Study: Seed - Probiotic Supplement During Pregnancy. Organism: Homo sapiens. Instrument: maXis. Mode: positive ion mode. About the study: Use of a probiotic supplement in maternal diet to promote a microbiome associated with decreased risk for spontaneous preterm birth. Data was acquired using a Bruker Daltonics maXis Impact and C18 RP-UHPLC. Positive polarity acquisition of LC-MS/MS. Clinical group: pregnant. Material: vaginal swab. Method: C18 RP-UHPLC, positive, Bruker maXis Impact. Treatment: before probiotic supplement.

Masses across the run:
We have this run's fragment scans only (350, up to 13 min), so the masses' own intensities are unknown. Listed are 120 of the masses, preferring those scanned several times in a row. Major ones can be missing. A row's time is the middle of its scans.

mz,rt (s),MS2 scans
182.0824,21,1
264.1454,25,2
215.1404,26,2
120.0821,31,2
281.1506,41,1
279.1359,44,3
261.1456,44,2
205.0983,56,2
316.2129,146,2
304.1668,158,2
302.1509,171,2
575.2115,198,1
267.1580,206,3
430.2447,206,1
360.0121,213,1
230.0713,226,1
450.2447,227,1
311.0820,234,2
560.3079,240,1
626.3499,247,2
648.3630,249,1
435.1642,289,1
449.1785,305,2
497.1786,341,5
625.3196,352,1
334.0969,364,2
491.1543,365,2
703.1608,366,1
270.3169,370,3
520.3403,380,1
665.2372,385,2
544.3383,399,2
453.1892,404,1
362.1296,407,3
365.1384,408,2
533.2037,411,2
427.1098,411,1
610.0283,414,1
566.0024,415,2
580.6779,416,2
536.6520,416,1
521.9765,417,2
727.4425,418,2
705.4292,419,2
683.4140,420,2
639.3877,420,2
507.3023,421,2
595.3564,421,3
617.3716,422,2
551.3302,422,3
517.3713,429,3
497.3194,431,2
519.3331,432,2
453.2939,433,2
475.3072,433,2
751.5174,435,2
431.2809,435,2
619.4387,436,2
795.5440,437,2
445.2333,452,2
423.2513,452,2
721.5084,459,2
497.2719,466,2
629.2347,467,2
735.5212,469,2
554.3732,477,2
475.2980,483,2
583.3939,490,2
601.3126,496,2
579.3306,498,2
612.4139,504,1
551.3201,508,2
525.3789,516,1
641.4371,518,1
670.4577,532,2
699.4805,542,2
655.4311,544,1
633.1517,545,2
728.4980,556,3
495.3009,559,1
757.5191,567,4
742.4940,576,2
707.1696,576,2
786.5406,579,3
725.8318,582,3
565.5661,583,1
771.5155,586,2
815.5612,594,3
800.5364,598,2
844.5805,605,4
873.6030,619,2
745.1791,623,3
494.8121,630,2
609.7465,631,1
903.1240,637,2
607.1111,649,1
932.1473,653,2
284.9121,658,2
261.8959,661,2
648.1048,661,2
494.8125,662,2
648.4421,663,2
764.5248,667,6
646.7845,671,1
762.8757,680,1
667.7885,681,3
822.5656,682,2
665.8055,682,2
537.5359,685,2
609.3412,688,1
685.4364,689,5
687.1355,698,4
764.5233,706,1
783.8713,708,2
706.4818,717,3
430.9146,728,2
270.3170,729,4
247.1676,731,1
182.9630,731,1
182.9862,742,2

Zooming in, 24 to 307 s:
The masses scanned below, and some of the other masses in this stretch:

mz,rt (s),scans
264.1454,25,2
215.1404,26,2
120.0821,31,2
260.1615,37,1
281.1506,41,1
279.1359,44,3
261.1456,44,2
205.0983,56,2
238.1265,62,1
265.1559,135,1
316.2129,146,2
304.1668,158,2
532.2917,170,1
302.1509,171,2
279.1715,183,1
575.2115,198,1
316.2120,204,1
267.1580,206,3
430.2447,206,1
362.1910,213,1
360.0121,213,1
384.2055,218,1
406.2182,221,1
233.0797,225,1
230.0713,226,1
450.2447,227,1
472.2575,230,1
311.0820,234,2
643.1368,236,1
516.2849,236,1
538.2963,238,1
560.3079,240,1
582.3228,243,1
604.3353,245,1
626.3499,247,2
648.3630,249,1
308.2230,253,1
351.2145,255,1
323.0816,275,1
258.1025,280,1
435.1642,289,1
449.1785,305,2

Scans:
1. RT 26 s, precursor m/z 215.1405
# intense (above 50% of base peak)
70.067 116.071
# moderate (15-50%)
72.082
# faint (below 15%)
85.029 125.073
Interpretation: Likely Valylproline, CC(C)C(N)C(=O)N1CCCC1C(=O)O or a close isomer (C10H18N2O3, [M+H]+). (p = 0.75). Class: Carboxylic acids and derivatives.
Assigned peaks:
70.067 C4H8N+ (C6H11NO3 lost)
72.082 C4H10N+ (C6H9NO3 lost)
85.029 C4H5O2+ (C6H14N2O lost)
116.071 C5H10NO2+ (C5H9NO lost)
125.073 C6H9N2O+ (C4H10O2 lost)

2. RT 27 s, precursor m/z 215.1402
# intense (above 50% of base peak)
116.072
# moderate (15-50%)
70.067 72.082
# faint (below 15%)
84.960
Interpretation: Likely Valylproline, CC(C)C(N)C(=O)N1CCCC1C(=O)O or a close isomer (C10H18N2O3, [M+H]+). (p = 0.76). Class: Carboxylic acids and derivatives.
Assigned peaks:
70.067 C4H8N+ (C6H11NO3 lost)
72.082 C4H10N+ (C6H9NO3 lost)
116.072 C5H10NO2+ (C5H9NO lost)

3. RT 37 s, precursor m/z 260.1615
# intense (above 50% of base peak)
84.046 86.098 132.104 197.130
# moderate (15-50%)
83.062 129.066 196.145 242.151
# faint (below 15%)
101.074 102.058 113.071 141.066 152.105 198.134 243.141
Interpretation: [M+H]+ of C11H21N3O4; a weak lead is Gln-Leu, CC(C)CC(NC(=O)C(N)CCC(N)=O)C(=O)O or something close to it. (p = 0.55). Class: Carboxylic acids and derivatives.
Assigned peaks:
83.062 C4H7N2+ (C7H15NO4 lost)
84.046 C4H6NO+ (C7H16N2O3 lost)
86.098 C5H12N+ (C6H10N2O4 lost)
113.071 C5H9N2O+ (C6H13NO3 lost)
129.066 C5H9N2O2+ (C6H13NO2 lost)
132.104 C6H14NO2+ (C5H8N2O2 lost)
141.066 C6H9N2O2+ (C5H13NO2 lost)
152.105 C4H14N3O3+ (C7H8O lost)
196.145 C10H18N3O+ (CH2O2 + H2O lost)
197.130 C10H17N2O2+ (CH5NO2 lost)
242.151 C11H20N3O3+ (H2O lost)

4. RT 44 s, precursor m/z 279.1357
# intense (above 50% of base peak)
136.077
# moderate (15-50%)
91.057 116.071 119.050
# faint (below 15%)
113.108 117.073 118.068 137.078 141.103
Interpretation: Likely tyrosyl-proline, NC(Cc1ccc(O)cc1)C(=O)N1CCCC1C(=O)O or a close isomer (C14H18N2O4, [M+H]+). (p = 0.77). Class: Carboxylic acids and derivatives.
Assigned peaks:
116.071 C5H10NO2+ (C9H9NO2 lost)
119.050 C8H7O+ (C6H12N2O3 lost)
136.077 C8H10NO+ (C6H9NO3 lost)
141.103 C7H13N2O+ (C7H6O3 lost)

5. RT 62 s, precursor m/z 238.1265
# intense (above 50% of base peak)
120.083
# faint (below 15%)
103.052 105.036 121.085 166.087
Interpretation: Ion C12H17N2O3+, likely [M+H]+ of C12H16N2O3; structure open. (p = 0.90) Class: Carboxylic acids and derivatives. What was isolated is the M+1 isotope of that ion.

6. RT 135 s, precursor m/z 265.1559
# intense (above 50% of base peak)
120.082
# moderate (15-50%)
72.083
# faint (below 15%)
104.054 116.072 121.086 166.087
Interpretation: Ion C14H21N2O3+, likely [M+H]+ of C14H20N2O3; structure open. (p = 0.99). Class: Carboxylic acids and derivatives.
Structure candidates for C14H20N2O3 [M+H]+, most likely first:
Valylphenylalanine, CC(C)C(N)C(=O)NC(Cc1ccccc1)C(=O)O: 0.10
other: 0.90
Assigned peaks:
72.083 C4H10N+ (C10H11NO3 lost)
116.072 C5H10NO2+ (C9H11NO lost)
120.082 C8H10N+ (C6H11NO3 lost)
166.087 C9H12NO2+ (C5H9NO lost)

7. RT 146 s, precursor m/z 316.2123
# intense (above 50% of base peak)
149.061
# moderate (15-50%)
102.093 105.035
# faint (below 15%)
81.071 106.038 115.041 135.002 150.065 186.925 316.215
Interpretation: A weak lead: CAR 9:1;O, C16H29NO5, [M+H]+. This scan alone may not settle the call. (p = 0.58).
Assigned peaks:
81.071 C6H9+
102.093 C5H12NO+
105.035 C7H5O+
115.041 C5H7O3+
149.061 C9H9O2+
316.215 C16H30NO5+ precursor

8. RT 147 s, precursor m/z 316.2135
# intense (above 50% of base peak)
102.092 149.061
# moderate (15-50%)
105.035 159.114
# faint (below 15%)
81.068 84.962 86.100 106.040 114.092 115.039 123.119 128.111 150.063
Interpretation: A weak lead: CAR 9:1;O, C16H29NO5, [M+H]+. This scan alone may not settle the call. (p = 0.62).
Assigned peaks:
102.092 C5H12NO+
105.035 C7H5O+
114.092 C6H12NO+
115.039 C5H7O3+
123.119 C9H15+ (C7H15NO5 lost)
149.061 C9H9O2+

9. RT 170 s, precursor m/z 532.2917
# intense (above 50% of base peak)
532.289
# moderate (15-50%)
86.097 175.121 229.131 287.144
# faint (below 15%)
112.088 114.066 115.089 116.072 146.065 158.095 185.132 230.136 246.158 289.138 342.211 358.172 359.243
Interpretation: Tentative composition C22H42N7O6S+. (p = 0.66).
Assigned peaks:
86.097 C5H12N+
112.088 C5H10N3+
115.089 C5H11N2O+
116.072 C5H10NO2+
146.065 C6H12NOS+
158.095 C6H12N3O2+
175.121 C6H15N4O2+
185.132 C9H17N2O2+
229.131 C9H17N4O3+
246.158 C9H20N5O3+
532.289 C22H42N7O6S+ precursor

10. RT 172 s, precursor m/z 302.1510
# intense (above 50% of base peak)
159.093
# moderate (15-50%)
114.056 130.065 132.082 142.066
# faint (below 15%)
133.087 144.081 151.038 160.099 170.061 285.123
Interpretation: Likely trp-pro, NC(Cc1c[nH]c2ccccc12)C(=O)N1CCCC1C(=O)O or a close isomer (C16H19N3O3, [M+H]+). (p = 0.84). Class: Carboxylic acids and derivatives.
Assigned peaks:
114.056 C5H8NO2+ (C11H12N2O lost)
130.065 C9H8N+ (C7H12N2O3 lost)
132.082 C9H10N+ (C7H10N2O3 lost)
142.066 C10H8N+ (C6H12N2O3 lost)
144.081 C10H10N+ (C6H10N2O3 lost)
159.093 C10H11N2+ (C6H9NO3 lost)
160.099 C7H14NO3+ (C9H6N2 lost)
170.061 C11H8NO+ (C5H12N2O2 lost)
285.123 C16H17N2O3+ (NH3 lost)

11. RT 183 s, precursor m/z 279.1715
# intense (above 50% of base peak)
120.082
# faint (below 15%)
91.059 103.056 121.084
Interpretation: [M+H]+ of C15H22N2O3; a weak lead is 2-[[(2S)-2-amino-3-phenylpropanoyl]amino]hexanoic acid, CCCCC(NC(=O)C(N)Cc1ccccc1)C(=O)O or something close to it. (p = 0.52). Class: Carboxylic acids and derivatives.
Assigned peaks:
103.056 C8H7+ (C7H16N2O3 lost)
120.082 C8H10N+ (C7H13NO3 lost)

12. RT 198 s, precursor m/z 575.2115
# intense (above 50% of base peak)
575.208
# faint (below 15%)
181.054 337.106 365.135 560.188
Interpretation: Tentative composition C27H36NaO12+. This scan alone may not settle the call. (p = 0.70).
Structure candidates for C27H36O12 [M+Na]+, most likely first:
Lyoniside, COc1cc(C2c3c(cc(OC)c(O)c3OC)CC(CO)C2COC2OCC(O)C(O)C2O)cc(OC)c1O: 0.24
other: 0.76
Assigned peaks:
337.106 C18H18NaO5+
365.135 C20H22NaO5+
575.208 C27H36NaO12+ precursor

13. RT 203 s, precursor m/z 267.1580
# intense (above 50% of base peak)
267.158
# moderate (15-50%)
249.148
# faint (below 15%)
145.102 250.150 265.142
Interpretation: [M+Na]+ of C13H24O4; a weak lead is Brassylic acid, O=C(O)CCCCCCCCCCCC(=O)O or something close to it. (p = 0.54).
Structure candidates for C13H24O4 [M+Na]+, most likely first:
Brassylic acid, O=C(O)CCCCCCCCCCCC(=O)O: 0.41
7-Megastigmene-3,5,6,9-tetraol, CC(O)C=CC1(O)C(C)(C)CC(O)CC1(C)O: 0.03
other: 0.56
Assigned peaks:
145.102 C11H13+
249.148 C13H22NaO3+ (H2O lost)
267.158 C13H24NaO4+ precursor

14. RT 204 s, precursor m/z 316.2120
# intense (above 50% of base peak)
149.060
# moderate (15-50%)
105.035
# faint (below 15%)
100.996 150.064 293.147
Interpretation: Composition C16H30NO5+; not identified further. This scan alone may not settle the call. (p = 0.93).
Assigned peaks:
105.035 C7H5O+
149.060 C9H9O2+

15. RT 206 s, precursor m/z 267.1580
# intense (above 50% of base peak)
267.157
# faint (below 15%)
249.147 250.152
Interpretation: Ion C13H24NaO4+, likely [M+Na]+ of C13H24O4; structure open. (p = 0.76).
Structure candidates for C13H24O4 [M+Na]+, most likely first:
Brassylic acid, O=C(O)CCCCCCCCCCCC(=O)O: 0.26
other: 0.74
Assigned peaks:
249.147 C13H22NaO3+ (H2O lost)
267.157 C13H24NaO4+ precursor

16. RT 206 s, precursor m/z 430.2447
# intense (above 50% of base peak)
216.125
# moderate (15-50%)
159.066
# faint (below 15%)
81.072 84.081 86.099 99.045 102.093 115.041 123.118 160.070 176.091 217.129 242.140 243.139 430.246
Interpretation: Likely COC(=O)CCC(=O)OCCN1C(C)(C)CC(OC(=O)CCC(=O)OC)CC1(C)C (C21H35NO8, [M+H]+). (p = 0.78). Class: Carboxylic acids and derivatives.
Structure candidates for C21H35NO8 [M+H]+, most likely first:
COC(=O)CCC(=O)OCCN1C(C)(C)CC(OC(=O)CCC(=O)OC)CC1(C)C: 0.78
other: 0.22
Assigned peaks:
102.093 C5H12NO+
115.041 C5H7O3+ (piece *C(=O)CCC(=O)OC)
123.118 C9H15+
159.066 C7H11O4+ (piece *CCOC(=O)CCC(=O)OC)
216.125 C10H18NO4+
242.140 C12H20NO4+ (C9H16O4 lost)
430.246 C21H36NO8+ precursor

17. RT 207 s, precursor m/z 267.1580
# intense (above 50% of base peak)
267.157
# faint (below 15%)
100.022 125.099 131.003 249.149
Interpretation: [M+Na]+ of C13H24O4; a weak lead is Brassylic acid, O=C(O)CCCCCCCCCCCC(=O)O or something close to it. This scan alone may not settle the call. (p = 0.51).
Structure candidates for C13H24O4 [M+Na]+, most likely first:
Brassylic acid, O=C(O)CCCCCCCCCCCC(=O)O: 0.36
7-Megastigmene-3,5,6,9-tetraol, CC(O)C=CC1(O)C(C)(C)CC(O)CC1(C)O: 0.03
other: 0.61
Assigned peaks:
125.099 C8H13O+ (C5H11NaO3 lost)
249.149 C13H22NaO3+ (H2O lost)
267.157 C13H24NaO4+ precursor

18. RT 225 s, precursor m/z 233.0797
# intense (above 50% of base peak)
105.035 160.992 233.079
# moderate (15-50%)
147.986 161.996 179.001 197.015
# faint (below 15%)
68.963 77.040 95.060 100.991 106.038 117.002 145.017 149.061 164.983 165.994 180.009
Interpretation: Tentatively 2-(2-Hydroxyethoxy)ethyl benzoate, O=C(OCCOCCO)c1ccccc1 (C11H14O4, [M+Na]+).

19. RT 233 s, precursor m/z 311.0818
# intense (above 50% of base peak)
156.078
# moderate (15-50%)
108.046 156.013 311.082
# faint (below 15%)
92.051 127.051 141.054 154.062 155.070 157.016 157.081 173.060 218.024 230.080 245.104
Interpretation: Likely Sulfadimethoxine, COc1cc(NS(=O)(=O)c2ccc(N)cc2)nc(OC)n1 (C12H14N4O4S, [M+H]+). (p = 0.79). Class: Benzene and substituted derivatives.
Structure candidates for C12H14N4O4S [M+H]+, most likely first:
Sulfadimethoxine, COc1cc(NS(=O)(=O)c2ccc(N)cc2)nc(OC)n1: 0.79
sulphamoprine, COc1cc(OC)nc(NS(=O)(=O)c2ccc(N)cc2)n1: 0.09
Sulfadoxine, COc1ncnc(NS(=O)(=O)c2ccc(N)cc2)c1OC: 0.05
other: 0.07
Assigned peaks:
92.051 C6H6N+ (piece *c1ccc(N)cc1)
108.046 C6H6NO+
154.062 C6H8N3O2+ (piece *Nc1cc(OC)nc(OC)n1)
156.013 C6H6NO2S+ (piece *S(=O)(=O)c1ccc(N)cc1)
156.078 C6H10N3O2+ (piece *Nc1cc(OC)nc(OC)n1)
218.024 C6H8N3O4S+ (piece *S(=O)(=O)Nc1cc(OC)nc(OC)n1)
245.104 C12H13N4O2+ (H2O2S lost)
311.082 C12H15N4O4S+ precursor

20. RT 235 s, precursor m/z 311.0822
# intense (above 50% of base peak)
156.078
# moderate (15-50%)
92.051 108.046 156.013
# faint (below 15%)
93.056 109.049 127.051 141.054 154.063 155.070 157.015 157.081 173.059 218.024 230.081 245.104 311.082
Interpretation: Likely Sulfadimethoxine, COc1cc(NS(=O)(=O)c2ccc(N)cc2)nc(OC)n1 (C12H14N4O4S, [M+H]+). (p = 0.79). Class: Benzene and substituted derivatives.
Structure candidates for C12H14N4O4S [M+H]+, most likely first:
Sulfadimethoxine, COc1cc(NS(=O)(=O)c2ccc(N)cc2)nc(OC)n1: 0.79
sulphamoprine, COc1cc(OC)nc(NS(=O)(=O)c2ccc(N)cc2)n1: 0.09
Sulfadoxine, COc1ncnc(NS(=O)(=O)c2ccc(N)cc2)c1OC: 0.05
other: 0.07
Assigned peaks:
92.051 C6H6N+ (piece *c1ccc(N)cc1)
108.046 C6H6NO+
127.051 C5H7N2O2+ (C7H8N2O2S lost)
154.063 C6H8N3O2+ (piece *Nc1cc(OC)nc(OC)n1)
156.013 C6H6NO2S+ (piece *S(=O)(=O)c1ccc(N)cc1)
156.078 C6H10N3O2+ (piece *Nc1cc(OC)nc(OC)n1)
218.024 C6H8N3O4S+ (piece *S(=O)(=O)Nc1cc(OC)nc(OC)n1)
245.104 C12H13N4O2+ (H2O2S lost)
311.082 C12H15N4O4S+ precursor

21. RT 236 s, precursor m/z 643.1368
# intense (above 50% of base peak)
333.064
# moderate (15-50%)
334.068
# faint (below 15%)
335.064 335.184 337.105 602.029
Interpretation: Comes out with scan 19, and together they fit one molecule, C12H14N4O4S, as [M+H]+ there and [2M+Na]+ here. That would make the ion C24H28N8NaO8S2+.

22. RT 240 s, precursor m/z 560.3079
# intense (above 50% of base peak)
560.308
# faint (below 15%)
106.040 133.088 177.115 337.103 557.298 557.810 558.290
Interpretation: Composition C27H46NO11+; not identified further. This scan alone may not settle the call. (p = 0.91).
Assigned peaks:
133.088 C6H13O3+
177.115 C8H17O4+
560.308 C27H46NO11+ precursor

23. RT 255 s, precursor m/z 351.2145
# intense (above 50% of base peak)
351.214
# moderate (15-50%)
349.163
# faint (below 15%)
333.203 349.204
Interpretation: Tentative composition C18H32NaO5+.

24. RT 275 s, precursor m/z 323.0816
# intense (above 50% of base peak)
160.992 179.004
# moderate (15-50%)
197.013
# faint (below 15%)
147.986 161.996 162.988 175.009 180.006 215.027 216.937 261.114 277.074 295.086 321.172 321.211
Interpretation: Likely metal adduct ion. (p = 0.71)

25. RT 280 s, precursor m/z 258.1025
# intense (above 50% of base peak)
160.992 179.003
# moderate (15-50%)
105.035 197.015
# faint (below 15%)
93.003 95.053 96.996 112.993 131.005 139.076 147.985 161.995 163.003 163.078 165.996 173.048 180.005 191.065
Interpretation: Likely metal adduct ion. (p = 0.55)

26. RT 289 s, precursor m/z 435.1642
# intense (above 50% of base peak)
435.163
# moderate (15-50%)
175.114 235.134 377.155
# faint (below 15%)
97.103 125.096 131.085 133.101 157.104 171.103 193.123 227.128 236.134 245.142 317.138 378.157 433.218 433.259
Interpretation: Tentative composition C20H28NaO9+. This scan alone may not settle the call. (p = 0.75).
Assigned peaks:
97.103 C7H13+
157.104 C12H13+
171.103 C9H15O3+
175.114 C12H15O+
245.142 C12H21O5+ (C8H7NaO4 lost)
377.155 C18H26NaO7+ (C2H2O2 lost)
435.163 C20H28NaO9+ precursor

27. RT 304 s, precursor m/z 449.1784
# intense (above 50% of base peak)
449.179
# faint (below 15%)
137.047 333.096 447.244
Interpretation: Tentative composition C21H30NaO9+. This scan alone may not settle the call. (p = 0.70).
Assigned peaks:
137.047 C4H9O5+
333.096 C15H18NaO7+ (C6H12O2 lost)
449.179 C21H30NaO9+ precursor

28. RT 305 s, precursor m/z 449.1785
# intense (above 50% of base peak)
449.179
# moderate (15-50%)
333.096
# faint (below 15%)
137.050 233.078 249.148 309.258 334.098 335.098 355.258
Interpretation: Tentative composition C21H30NaO9+. This scan alone may not settle the call. (p = 0.70).
Assigned peaks:
233.078 C11H14NaO4+
333.096 C15H18NaO7+ (C6H12O2 lost)
449.179 C21H30NaO9+ precursor

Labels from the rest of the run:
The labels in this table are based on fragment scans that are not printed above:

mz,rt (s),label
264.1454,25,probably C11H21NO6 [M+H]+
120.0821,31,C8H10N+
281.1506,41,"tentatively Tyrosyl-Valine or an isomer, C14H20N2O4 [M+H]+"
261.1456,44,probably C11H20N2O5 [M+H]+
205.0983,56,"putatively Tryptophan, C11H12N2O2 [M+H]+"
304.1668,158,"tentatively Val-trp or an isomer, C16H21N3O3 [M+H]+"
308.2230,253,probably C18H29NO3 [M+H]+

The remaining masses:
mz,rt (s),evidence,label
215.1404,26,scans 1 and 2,"likely Valylproline or an isomer, C10H18N2O3 [M+H]+"
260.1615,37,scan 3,"tentatively Gln-Leu or an isomer, C11H21N3O4 [M+H]+"
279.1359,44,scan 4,"likely tyrosyl-proline or an isomer, C14H18N2O4 [M+H]+"
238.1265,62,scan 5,perhaps an isotope peak of C12H17N2O3+
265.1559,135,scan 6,probably C14H20N2O3 [M+H]+
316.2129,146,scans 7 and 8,"tentatively CAR 9:1;O, C16H29NO5 [M+H]+"
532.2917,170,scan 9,tentatively C22H42N7O6S+
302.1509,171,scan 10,"likely trp-pro or an isomer, C16H19N3O3 [M+H]+"
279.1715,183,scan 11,"tentatively 2-[[(2S)-2-amino-3-phenylpropanoyl]amino]hexanoic acid or an isomer, C15H22N2O3 [M+H]+"
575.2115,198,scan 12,tentatively C27H36NaO12+
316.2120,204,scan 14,probably C16H30NO5+
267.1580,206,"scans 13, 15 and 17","tentatively Brassylic acid or an isomer, C13H24O4 [M+Na]+, usually a lab contaminant"
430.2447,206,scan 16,"likely COC(=O)CCC(=O)OCCN1C(C)(C)CC(OC(=O)CCC(=O)OC)CC1(C)C, C21H35NO8 [M+H]+, usually a lab contaminant"
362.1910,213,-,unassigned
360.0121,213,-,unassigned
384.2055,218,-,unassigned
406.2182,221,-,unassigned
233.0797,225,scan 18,"tentatively 2-(2-Hydroxyethoxy)ethyl benzoate, C11H14O4 [M+Na]+, usually a lab contaminant"
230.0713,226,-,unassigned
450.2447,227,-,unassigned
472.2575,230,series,"probably a PEG-type polymer or detergent, in a series 44.026 Da apart in neutral mass"
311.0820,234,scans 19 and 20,"likely Sulfadimethoxine, C12H14N4O4S [M+H]+, often an added standard"
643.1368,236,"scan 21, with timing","probably [2M+Na]+ of the molecule that gives 311.0820 (likely Sulfadimethoxine), often an added standard"
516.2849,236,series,"probably a PEG-type polymer or detergent, in a series 44.026 Da apart in neutral mass"
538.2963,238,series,"probably a PEG-type polymer or detergent, in a series 44.026 Da apart in neutral mass"
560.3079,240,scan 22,"probably C27H46NO11+, in a PEG-type series, so probably a contaminant"
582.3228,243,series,"probably a PEG-type polymer or detergent, in a series 44.026 Da apart in neutral mass"
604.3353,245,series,"probably a PEG-type polymer or detergent, in a series 44.026 Da apart in neutral mass"
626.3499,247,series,"probably a PEG-type polymer or detergent, in a series 44.026 Da apart in neutral mass"
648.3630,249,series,"probably a PEG-type polymer or detergent, in a series 44.026 Da apart in neutral mass"
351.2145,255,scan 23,tentatively C18H32NaO5+
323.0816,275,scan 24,probably a metal adduct ion
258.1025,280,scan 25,probably a metal adduct ion
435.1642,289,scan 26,tentatively C20H28NaO9+
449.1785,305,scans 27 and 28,tentatively C21H30NaO9+

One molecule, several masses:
- At 234 s, 2 masses probably come from one molecule, likely Sulfadimethoxine (C12H14N4O4S), often an added standard: 311.0820 [M+H]+ and 643.1368 [2M+Na]+.